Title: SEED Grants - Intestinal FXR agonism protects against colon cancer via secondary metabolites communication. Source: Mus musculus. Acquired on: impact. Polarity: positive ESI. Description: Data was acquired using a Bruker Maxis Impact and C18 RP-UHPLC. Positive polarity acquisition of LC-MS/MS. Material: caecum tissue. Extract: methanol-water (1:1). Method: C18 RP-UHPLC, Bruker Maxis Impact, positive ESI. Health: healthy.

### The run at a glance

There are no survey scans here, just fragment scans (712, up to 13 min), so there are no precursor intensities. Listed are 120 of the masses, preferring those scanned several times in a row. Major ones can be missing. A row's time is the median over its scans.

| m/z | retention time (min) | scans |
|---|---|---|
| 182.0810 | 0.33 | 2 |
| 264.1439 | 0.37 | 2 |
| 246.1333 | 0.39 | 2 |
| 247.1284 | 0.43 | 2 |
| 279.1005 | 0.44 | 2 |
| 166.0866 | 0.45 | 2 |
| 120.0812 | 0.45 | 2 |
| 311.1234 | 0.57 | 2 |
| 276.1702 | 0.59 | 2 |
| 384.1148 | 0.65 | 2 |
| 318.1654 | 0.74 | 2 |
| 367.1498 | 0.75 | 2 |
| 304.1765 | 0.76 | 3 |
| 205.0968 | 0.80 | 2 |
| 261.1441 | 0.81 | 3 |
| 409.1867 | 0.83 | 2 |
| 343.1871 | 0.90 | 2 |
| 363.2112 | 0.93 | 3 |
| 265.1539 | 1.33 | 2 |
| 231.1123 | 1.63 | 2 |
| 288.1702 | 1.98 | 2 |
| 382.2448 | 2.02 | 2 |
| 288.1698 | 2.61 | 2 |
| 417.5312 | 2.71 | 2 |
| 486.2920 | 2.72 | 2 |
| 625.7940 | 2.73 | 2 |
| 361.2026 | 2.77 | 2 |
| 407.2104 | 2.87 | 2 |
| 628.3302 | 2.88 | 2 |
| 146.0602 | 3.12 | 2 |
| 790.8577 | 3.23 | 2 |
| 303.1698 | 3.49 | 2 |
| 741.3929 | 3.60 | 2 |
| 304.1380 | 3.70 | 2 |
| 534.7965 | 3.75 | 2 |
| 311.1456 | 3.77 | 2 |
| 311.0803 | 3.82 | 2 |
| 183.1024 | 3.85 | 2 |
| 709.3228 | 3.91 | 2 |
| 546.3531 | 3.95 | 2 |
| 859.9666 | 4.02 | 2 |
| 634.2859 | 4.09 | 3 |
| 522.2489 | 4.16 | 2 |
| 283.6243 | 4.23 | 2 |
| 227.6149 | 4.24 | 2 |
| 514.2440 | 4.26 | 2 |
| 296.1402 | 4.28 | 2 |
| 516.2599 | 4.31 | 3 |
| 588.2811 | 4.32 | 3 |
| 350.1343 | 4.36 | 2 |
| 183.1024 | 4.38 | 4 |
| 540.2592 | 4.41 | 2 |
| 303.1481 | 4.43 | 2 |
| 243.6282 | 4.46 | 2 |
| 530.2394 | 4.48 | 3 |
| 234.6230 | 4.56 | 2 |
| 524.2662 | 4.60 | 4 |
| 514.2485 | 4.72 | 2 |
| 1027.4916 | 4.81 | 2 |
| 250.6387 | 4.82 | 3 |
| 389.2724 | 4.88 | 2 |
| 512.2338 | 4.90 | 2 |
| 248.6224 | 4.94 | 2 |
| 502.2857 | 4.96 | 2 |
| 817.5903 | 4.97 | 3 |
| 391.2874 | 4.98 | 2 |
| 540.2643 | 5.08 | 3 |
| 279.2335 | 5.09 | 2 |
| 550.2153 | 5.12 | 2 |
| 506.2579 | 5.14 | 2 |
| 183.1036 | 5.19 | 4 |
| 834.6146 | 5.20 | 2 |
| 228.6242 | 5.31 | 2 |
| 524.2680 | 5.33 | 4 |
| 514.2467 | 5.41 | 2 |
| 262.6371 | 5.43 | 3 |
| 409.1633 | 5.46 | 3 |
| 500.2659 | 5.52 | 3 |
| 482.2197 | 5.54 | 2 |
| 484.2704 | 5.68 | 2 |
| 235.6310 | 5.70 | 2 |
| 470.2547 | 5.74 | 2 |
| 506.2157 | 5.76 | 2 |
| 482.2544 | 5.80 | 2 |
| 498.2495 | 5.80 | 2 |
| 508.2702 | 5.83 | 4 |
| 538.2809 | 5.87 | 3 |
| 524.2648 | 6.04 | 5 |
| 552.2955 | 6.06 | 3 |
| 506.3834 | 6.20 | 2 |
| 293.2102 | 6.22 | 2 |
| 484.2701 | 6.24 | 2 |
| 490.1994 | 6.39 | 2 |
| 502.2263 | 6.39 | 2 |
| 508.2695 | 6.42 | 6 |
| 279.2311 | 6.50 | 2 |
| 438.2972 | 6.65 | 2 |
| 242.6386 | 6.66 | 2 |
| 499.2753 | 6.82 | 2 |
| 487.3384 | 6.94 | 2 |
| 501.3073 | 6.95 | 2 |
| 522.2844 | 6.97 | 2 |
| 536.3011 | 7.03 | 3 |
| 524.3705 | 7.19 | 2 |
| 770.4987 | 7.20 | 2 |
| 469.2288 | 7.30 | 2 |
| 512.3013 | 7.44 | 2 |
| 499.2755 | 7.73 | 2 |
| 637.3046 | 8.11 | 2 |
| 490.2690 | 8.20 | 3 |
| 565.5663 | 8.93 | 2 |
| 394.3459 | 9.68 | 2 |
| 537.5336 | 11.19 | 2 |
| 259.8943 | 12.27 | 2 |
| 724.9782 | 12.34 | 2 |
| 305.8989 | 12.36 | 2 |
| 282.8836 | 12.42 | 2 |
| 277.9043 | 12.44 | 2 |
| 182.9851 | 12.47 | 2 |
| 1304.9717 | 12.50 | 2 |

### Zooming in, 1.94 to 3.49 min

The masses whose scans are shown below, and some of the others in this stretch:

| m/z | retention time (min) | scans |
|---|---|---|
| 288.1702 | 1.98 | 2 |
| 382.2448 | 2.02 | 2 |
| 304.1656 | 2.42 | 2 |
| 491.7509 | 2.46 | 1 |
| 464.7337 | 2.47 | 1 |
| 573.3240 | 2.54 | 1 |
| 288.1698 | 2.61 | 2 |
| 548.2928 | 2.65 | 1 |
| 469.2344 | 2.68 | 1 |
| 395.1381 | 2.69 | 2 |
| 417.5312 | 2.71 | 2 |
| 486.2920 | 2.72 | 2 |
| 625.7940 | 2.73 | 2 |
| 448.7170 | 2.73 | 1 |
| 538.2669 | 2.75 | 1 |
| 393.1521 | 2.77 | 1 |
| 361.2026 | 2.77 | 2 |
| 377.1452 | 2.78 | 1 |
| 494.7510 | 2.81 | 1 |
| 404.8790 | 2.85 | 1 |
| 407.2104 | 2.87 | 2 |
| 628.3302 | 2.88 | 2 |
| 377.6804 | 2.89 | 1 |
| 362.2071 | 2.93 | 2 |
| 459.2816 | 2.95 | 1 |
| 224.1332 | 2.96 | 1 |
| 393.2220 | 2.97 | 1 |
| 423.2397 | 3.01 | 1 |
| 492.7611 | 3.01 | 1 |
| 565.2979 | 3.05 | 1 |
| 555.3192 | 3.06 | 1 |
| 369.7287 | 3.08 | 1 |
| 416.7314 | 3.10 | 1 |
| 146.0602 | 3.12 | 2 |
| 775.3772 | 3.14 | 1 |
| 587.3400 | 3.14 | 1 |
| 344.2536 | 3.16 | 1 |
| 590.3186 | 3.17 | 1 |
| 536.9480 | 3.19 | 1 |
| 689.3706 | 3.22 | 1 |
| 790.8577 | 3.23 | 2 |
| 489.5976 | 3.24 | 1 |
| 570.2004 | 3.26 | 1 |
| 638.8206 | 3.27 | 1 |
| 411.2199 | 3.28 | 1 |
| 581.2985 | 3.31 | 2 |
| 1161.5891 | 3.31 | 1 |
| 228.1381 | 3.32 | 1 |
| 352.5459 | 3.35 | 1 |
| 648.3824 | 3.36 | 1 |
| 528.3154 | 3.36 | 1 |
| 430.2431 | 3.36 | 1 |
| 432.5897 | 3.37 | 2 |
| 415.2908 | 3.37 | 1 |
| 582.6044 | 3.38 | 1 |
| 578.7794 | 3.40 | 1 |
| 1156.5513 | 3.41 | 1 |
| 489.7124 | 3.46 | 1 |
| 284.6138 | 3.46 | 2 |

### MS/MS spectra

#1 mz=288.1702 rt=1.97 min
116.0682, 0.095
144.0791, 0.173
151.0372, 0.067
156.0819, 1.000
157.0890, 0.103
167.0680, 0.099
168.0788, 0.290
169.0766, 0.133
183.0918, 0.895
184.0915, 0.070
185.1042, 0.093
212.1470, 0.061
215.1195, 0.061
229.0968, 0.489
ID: Ion C16H22N3O2+, likely [M+H]+ of C16H21N3O2; structure open. A better scan would help confirm this. (p = 0.81).
Peak assignments:
- 229.0968 C13H13N2O2+ (C3H9N lost)
- 169.0766 C11H9N2+ (C5H13NO2 lost)
- 157.0890 C11H11N+•
- 156.0819 C11H10N+ (C5H12N2O2 lost)

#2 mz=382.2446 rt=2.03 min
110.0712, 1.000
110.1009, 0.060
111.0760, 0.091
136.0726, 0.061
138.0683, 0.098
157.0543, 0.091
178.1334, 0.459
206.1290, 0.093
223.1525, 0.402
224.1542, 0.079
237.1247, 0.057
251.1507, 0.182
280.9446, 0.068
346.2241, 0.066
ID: Ion C18H32N5O4+, likely [M+H]+ of C18H31N5O4; structure open. (p = 0.78).
Peak assignments:
- 346.2241 C18H28N5O2+ (2 H2O lost)
- 251.1507 C12H19N4O2+ (C6H13NO2 lost)
- 237.1247 C12H17N2O3+ (C6H15N3O lost)
- 206.1290 C11H16N3O+ (C7H16N2O3 lost)
- 178.1334 C10H16N3+
- 136.0726 C3H10N3O3+
- 110.0712 C5H8N3+
Ranked candidates for C18H31N5O4 [M+H]+:
- 15% CC(C)CC(NC(=O)C(CC(C)C)NC(=O)C(N)Cc1cnc[nH]1)C(=O)O
- 15% CCC(C)C(NC(=O)C(NC(=O)C(N)Cc1cnc[nH]1)C(C)CC)C(=O)O
- 11% CCC(C)C(NC(=O)C(N)Cc1cnc[nH]1)C(=O)NC(CC(C)C)C(=O)O
- 9% CCC(C)C(NC(=O)C(CC(C)C)NC(=O)C(N)Cc1cnc[nH]1)C(=O)O
- 8% CCC(C)C(NC(=O)C(Cc1cnc[nH]1)NC(=O)C(N)CC(C)C)C(=O)O
- 42% not listed

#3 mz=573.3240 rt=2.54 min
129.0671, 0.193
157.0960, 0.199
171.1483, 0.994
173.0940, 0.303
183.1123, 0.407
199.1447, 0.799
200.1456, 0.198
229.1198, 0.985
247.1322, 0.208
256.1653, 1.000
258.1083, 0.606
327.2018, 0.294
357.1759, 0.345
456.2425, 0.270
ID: Ion C25H45N6O9+, likely [M+H]+ of C25H44N6O9; structure open. (p = 0.96).
Peak assignments:
- 357.1759 C15H25N4O6+
- 258.1083 C10H16N3O5+
- 256.1653 C12H22N3O3+
- 229.1198 C11H13N6+
- 199.1447 C10H19N2O2+
Ranked candidates for C25H44N6O9 [M+H]+:
- 11% CC(NC(=O)CNC(=O)C(NC(=O)C(N)C(C)C)C(C)C)C(=O)NC(CCC(=O)O)C(=O)NC(C(=O)O)C(C)C (in silico)
- 89% not listed

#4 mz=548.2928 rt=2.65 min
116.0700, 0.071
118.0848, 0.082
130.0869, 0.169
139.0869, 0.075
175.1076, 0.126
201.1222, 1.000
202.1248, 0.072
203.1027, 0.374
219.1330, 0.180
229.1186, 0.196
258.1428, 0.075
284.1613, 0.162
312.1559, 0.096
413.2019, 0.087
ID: Best ion formula, uncertain: C23H42N5O10+. (p = 0.52).
Peak assignments:
- 413.2019 C18H29N4O7+ (C5H13NO3 lost)
- 312.1559 C14H22N3O5+
- 284.1613 C13H22N3O4+
- 229.1186 C10H17N2O4+
- 203.1027 C8H15N2O4+
- 175.1076 C7H15N2O3+
- 139.0869 C7H11N2O+
- 130.0869 C6H12NO2+
- 116.0700 C5H10NO2+

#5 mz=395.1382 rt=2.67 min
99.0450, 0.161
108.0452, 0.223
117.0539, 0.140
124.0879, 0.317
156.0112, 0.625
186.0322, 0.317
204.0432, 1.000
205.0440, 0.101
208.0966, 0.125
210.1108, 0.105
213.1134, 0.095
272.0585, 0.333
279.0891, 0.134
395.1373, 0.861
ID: Ion C17H23N4O5S+, likely [M+H]+ of C17H22N4O5S; structure open. (p = 0.94).
Peak assignments:
- 395.1373 C17H23N4O5S+ (precursor)
- 272.0585 C11H14NO5S+ (C6H9N3 lost)
- 210.1108 C9H14N4O2+•
- 208.0966 C11H14NO3+ (C6H9N3O2S lost)
- 186.0322 C11H6O3+•
- 156.0112 C6H6NO2S+
- 124.0879 C6H10N3+
- 108.0452 C6H6NO+
- 99.0450 C5H7O2+
Ranked candidates for C17H22N4O5S [M+H]+:
- 17% Cc1cc(C)nc(NS(=O)(=O)c2ccc(NC3CC(O)C(CO)O3)cc2)n1 (in silico)
- 83% not listed

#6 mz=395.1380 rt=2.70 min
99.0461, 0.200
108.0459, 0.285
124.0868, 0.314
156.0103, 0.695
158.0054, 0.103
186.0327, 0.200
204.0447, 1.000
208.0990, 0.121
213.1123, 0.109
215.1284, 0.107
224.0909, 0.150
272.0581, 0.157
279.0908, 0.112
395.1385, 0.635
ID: Ion C17H23N4O5S+, likely [M+H]+ of C17H22N4O5S; structure open. (p = 0.92).
Peak assignments:
- 395.1385 C17H23N4O5S+ (precursor)
- 279.0908 C12H15N4O2S+ (C5H8O3 lost)
- 224.0909 C9H12N4O3+•
- 213.1123 C11H17O4+ (C6H6N4OS lost)
- 186.0327 C6H8N3O2S+
- 156.0103 C4H4N4OS+•
- 124.0868 C6H10N3+
Ranked candidates for C17H22N4O5S [M+H]+:
- 17% Cc1cc(C)nc(NS(=O)(=O)c2ccc(NC3CC(O)C(CO)O3)cc2)n1 (in silico)
- 83% not listed

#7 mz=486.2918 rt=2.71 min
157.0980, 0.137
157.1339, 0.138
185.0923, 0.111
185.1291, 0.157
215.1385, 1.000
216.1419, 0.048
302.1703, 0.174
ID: Ion C22H40N5O7+, likely [M+H]+ of C22H39N5O7; structure open. (p = 0.97). Likely class: Polypeptides.
Peak assignments:
- 302.1703 C13H24N3O5+ (C9H16N2O2 lost)
- 215.1385 C10H19N2O3+
- 185.1291 C9H17N2O2+
- 185.0923 C8H13N2O3+
- 157.1339 C8H17N2O+
- 157.0980 C7H13N2O2+
Ranked candidates for C22H39N5O7 [M+H]+:
- 9% CC(C)CC(N)C(=O)NC(C)C(=O)NC(CO)C(=O)N1CCCC1C(=O)NC(C(=O)O)C(C)C (in silico)
- 3% CC(C)CC(NC(=O)C(C)N)C(=O)NC(CO)C(=O)N1CCCC1C(=O)NC(C(=O)O)C(C)C (in silico)
- 88% not listed

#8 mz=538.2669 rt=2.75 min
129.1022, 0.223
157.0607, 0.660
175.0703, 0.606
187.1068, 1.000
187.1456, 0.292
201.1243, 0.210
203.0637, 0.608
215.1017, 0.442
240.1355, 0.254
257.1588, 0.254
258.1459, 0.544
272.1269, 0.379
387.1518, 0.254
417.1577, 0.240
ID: By mass alone: 157.0607 C6H9N2O3+.

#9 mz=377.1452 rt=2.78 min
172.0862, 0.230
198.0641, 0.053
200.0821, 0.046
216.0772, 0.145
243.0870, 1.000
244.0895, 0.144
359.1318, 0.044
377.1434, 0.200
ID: Tentative: Riboflavin (C17H20N4O6, [M+H]+), c12cc(C)c(C)cc1nc1c(=O)[nH]c(=O)nc-1n2CC(O)C(O)C(O)CO, or a close isomer.
Peak assignments:
- 377.1434 C17H21N4O6+ (precursor)
- 200.0821 C11H10N3O+ (C6H11NO5 lost)

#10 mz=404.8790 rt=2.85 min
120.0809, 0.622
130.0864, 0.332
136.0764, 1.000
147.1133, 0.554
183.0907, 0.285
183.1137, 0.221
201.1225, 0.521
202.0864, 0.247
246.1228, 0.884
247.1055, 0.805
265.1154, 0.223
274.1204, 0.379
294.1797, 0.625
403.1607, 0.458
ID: By mass alone: 147.1133 C6H15N2O2+, 136.0764 C8H10NO+, 130.0864 C6H12NO2+, 120.0809 C8H10N+.

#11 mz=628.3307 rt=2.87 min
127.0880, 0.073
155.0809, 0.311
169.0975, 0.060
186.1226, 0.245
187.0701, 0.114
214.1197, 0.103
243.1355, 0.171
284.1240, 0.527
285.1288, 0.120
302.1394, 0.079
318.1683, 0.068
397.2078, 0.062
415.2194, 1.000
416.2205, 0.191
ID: Ion C27H46N7O10+, likely [M+H]+ of C27H45N7O10; structure open. (p = 0.98).
Peak assignments:
- 415.2194 C18H31N4O7+
- 318.1683 C14H20N7O2+
- 284.1240 C12H18N3O5+
- 214.1197 C9H16N3O3+
- 187.0701 C5H9N5O3+•
- 169.0975 C8H13N2O2+
- 155.0809 C7H11N2O2+
Ranked candidates for C27H45N7O10 [M+H]+:
- 8% CCC(C)C(NC(=O)C(CCC(=O)O)NC(=O)CNC(=O)C1CCCN1C(=O)C(NC(=O)C(N)CC(N)=O)C(C)C)C(=O)O (in silico)
- 3% CC(C)CC(NC(=O)C(CCC(=O)O)NC(=O)CNC(=O)C1CCCN1C(=O)C(NC(=O)C(N)CC(N)=O)C(C)C)C(=O)O (in silico)
- 89% not listed

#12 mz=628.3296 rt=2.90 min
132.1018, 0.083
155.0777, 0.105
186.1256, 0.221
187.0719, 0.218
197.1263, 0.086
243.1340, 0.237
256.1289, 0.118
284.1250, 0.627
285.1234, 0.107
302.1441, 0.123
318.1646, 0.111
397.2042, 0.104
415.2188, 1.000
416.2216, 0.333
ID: Ion C27H46N7O10+, likely [M+H]+ of C27H45N7O10; structure open. (p = 0.95).
Peak assignments:
- 415.2188 C18H31N4O7+
- 397.2042 C13H29N6O8+
- 318.1646 C11H22N6O5+•
- 302.1441 C10H24NO9+
- 285.1234 C16H17N2O3+
- 256.1289 C11H18N3O4+
- 243.1340 C11H19N2O4+
- 187.0719 C7H11N2O4+
- 132.1018 C6H14NO2+
Ranked candidates for C27H45N7O10 [M+H]+:
- 8% CCC(C)C(NC(=O)C(CCC(=O)O)NC(=O)CNC(=O)C1CCCN1C(=O)C(NC(=O)C(N)CC(N)=O)C(C)C)C(=O)O (in silico)
- 3% CC(C)CC(NC(=O)C(CCC(=O)O)NC(=O)CNC(=O)C1CCCN1C(=O)C(NC(=O)C(N)CC(N)=O)C(C)C)C(=O)O (in silico)
- 89% not listed

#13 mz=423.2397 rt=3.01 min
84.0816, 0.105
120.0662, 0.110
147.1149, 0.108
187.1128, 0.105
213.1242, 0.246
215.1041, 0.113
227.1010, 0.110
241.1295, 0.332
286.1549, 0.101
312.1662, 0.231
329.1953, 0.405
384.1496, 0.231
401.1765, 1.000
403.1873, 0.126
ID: By mass alone: 120.0662 C4H10NO3+, 84.0816 C5H10N+.

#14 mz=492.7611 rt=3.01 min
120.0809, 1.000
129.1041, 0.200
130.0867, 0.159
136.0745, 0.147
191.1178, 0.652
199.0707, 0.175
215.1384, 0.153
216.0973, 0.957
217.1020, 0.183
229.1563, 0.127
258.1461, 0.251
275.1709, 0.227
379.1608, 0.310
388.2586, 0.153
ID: By mass alone: 130.0867 C6H12NO2+, 120.0809 C8H10N+.

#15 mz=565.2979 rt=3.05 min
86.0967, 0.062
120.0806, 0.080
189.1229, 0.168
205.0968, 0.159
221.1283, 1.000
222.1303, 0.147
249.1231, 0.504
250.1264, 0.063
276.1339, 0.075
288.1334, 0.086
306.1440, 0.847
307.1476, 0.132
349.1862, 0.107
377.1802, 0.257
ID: Ion C26H41N6O8+, likely [M+H]+ of C26H40N6O8; structure open. (p = 0.99).
Peak assignments:
- 276.1339 C14H18N3O3+
- 249.1231 C13H17N2O3+
- 221.1283 C12H17N2O2+
- 205.0968 C11H13N2O2+
- 189.1229 C8H17N2O3+
- 120.0806 C8H10N+
- 86.0967 C5H12N+

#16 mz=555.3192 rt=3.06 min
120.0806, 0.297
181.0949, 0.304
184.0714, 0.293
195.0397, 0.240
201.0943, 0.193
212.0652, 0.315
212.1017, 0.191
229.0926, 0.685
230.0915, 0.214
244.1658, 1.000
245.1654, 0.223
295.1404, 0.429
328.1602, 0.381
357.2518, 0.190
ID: By mass alone: 120.0806 C8H10N+.

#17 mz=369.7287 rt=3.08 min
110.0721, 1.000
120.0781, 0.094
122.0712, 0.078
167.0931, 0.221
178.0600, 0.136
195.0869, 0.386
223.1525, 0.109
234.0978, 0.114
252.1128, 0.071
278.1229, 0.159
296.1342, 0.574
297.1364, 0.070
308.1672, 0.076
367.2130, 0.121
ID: By mass alone: 167.0931 C7H11N4O+, 122.0712 C6H8N3+.

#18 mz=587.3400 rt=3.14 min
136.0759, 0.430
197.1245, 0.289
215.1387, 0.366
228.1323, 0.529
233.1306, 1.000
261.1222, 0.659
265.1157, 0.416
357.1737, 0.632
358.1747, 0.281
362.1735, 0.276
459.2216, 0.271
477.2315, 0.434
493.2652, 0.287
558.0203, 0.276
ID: Ion C26H47N6O9+, likely [M+H]+ of C26H46N6O9; structure open. A better scan would help confirm this. (p = 0.92).
Peak assignments:
- 493.2652 C24H37N4O7+
- 477.2315 C18H33N6O9+ (C8H14 lost)
- 459.2216 C18H31N6O8+ (C8H16O lost)
- 362.1735 C20H26O6+•
- 357.1737 C10H25N6O8+
- 228.1323 C8H16N6O2+•
- 215.1387 C10H19N2O3+
- 197.1245 C5H17N4O4+
- 136.0759 C8H10NO+

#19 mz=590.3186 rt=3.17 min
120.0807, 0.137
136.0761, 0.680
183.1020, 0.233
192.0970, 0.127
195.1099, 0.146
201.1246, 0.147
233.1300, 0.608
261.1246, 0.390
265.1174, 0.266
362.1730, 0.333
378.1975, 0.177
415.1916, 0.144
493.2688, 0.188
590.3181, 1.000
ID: Best ion formula, uncertain: C29H44N5O8+. (p = 0.60).
Peak assignments:
- 590.3181 C29H44N5O8+ (precursor)
- 378.1975 C14H28N5O7+
- 261.1246 C14H17N2O3+
- 201.1246 C9H17N2O3+
- 195.1099 C5H15N4O4+
- 136.0761 C8H10NO+
- 120.0807 C8H10N+

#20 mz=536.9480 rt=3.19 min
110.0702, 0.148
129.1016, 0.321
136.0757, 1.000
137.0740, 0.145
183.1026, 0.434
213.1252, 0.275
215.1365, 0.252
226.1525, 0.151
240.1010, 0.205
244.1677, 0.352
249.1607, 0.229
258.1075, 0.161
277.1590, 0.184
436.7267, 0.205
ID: Not annotated.

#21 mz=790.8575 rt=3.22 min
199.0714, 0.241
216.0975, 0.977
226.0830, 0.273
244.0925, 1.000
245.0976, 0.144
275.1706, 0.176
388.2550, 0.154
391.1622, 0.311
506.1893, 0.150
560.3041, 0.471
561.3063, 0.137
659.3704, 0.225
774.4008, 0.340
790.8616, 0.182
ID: Not annotated.

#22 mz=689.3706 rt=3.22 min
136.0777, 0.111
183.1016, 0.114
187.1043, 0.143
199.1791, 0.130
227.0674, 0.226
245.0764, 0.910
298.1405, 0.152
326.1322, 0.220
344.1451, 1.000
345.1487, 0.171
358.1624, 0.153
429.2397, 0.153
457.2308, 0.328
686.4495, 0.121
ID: Ion C30H53N6O12+, likely [M+H]+ of C30H52N6O12; structure open. (p = 0.92).
Peak assignments:
- 358.1624 C15H24N3O7+
- 326.1322 C9H20N5O8+
- 298.1405 C13H20N3O5+
- 245.0764 C9H13N2O6+

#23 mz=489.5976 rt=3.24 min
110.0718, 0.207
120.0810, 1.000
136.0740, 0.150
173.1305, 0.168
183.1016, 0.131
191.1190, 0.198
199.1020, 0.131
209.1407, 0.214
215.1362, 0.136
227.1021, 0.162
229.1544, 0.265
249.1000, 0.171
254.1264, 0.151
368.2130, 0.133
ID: By mass alone: 120.0810 C8H10N+.

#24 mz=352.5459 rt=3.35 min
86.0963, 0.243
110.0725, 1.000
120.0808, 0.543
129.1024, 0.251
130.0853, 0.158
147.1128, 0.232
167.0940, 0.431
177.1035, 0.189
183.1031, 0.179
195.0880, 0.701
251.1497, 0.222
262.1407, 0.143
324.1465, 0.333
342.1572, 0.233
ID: By mass alone: 147.1128 C6H15N2O2+, 129.1024 C6H13N2O+, 120.0808 C8H10N+, 86.0963 C5H12N+.

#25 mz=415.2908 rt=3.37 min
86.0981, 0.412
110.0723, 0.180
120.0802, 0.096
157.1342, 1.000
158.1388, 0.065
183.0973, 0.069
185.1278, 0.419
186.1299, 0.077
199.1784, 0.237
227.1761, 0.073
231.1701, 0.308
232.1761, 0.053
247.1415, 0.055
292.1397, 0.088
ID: Ion C20H39N4O5+, likely [M+H]+ of C20H38N4O5; structure open. (p = 0.93).
Peak assignments:
- 231.1701 C11H23N2O3+ (C9H16N2O2 lost)
- 227.1761 C12H23N2O2+ (C8H16N2O3 lost)
- 185.1278 C9H17N2O2+
- 157.1342 C8H17N2O+
- 120.0802 C8H10N+
- 110.0723 C5H8N3+

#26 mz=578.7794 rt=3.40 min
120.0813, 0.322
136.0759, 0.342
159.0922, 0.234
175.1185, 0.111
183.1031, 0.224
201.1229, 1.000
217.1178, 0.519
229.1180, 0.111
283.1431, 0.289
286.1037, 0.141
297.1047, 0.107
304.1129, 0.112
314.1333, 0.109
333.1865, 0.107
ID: By mass alone: 159.0922 C10H11N2+, 136.0759 C8H10NO+, 120.0813 C8H10N+.

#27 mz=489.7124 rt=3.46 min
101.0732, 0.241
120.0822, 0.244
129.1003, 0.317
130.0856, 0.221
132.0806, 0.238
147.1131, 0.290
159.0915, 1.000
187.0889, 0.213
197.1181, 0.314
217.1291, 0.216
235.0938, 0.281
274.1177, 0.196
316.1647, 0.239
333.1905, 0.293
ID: By mass alone: 159.0915 C10H11N2+, 147.1131 C6H15N2O2+, 132.0806 C9H10N+.

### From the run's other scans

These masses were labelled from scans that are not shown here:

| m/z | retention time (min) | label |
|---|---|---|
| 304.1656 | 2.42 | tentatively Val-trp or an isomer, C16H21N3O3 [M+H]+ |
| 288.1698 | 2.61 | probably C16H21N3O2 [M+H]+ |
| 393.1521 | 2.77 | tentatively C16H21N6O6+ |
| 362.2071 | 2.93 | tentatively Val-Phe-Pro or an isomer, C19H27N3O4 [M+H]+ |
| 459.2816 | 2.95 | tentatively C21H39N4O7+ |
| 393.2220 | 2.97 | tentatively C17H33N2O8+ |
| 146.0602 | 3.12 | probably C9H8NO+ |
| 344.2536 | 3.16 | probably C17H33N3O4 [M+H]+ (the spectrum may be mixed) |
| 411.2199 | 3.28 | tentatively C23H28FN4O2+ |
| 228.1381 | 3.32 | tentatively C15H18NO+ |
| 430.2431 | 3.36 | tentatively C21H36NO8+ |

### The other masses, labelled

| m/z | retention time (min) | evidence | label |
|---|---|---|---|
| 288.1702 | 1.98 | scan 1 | probably C16H21N3O2 [M+H]+ |
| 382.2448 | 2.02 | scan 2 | probably C18H31N5O4 [M+H]+ |
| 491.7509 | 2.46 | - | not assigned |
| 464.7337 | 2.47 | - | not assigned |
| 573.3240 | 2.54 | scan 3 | probably C25H44N6O9 [M+H]+ |
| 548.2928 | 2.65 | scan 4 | tentatively C23H42N5O10+ |
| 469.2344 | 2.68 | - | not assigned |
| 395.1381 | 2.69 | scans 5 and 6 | probably C17H22N4O5S [M+H]+ |
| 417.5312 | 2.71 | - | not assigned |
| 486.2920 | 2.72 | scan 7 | probably C22H39N5O7 [M+H]+ |
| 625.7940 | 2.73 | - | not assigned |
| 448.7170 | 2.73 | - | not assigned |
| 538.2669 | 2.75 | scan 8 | not assigned |
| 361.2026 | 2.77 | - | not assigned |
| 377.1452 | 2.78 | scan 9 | tentatively Riboflavin or an isomer, C17H20N4O6 [M+H]+ |
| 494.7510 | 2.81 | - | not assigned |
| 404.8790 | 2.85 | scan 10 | not assigned |
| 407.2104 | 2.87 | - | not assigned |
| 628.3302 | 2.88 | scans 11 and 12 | probably C27H45N7O10 [M+H]+ |
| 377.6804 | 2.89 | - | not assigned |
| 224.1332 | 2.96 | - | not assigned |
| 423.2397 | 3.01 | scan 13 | not assigned |
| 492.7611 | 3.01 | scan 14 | not assigned |
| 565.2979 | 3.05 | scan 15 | probably C26H40N6O8 [M+H]+ |
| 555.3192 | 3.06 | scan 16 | not assigned |
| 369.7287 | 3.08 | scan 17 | not assigned |
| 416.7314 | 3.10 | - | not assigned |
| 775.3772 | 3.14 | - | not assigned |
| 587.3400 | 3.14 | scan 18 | probably C26H46N6O9 [M+H]+ |
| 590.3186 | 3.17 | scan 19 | tentatively C29H44N5O8+ |
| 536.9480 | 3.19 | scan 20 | not assigned |
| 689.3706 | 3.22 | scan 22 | probably C30H52N6O12 [M+H]+ |
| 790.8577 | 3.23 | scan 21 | not assigned |
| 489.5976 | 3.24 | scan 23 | not assigned |
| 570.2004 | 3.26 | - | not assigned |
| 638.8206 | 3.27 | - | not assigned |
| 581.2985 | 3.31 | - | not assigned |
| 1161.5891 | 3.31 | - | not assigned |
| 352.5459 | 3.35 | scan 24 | not assigned |
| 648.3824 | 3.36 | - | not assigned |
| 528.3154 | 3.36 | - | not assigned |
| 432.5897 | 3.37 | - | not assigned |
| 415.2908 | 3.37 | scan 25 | probably C20H38N4O5 [M+H]+ |
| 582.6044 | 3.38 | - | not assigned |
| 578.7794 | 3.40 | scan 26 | not assigned |
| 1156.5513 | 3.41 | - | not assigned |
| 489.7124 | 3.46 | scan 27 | not assigned |
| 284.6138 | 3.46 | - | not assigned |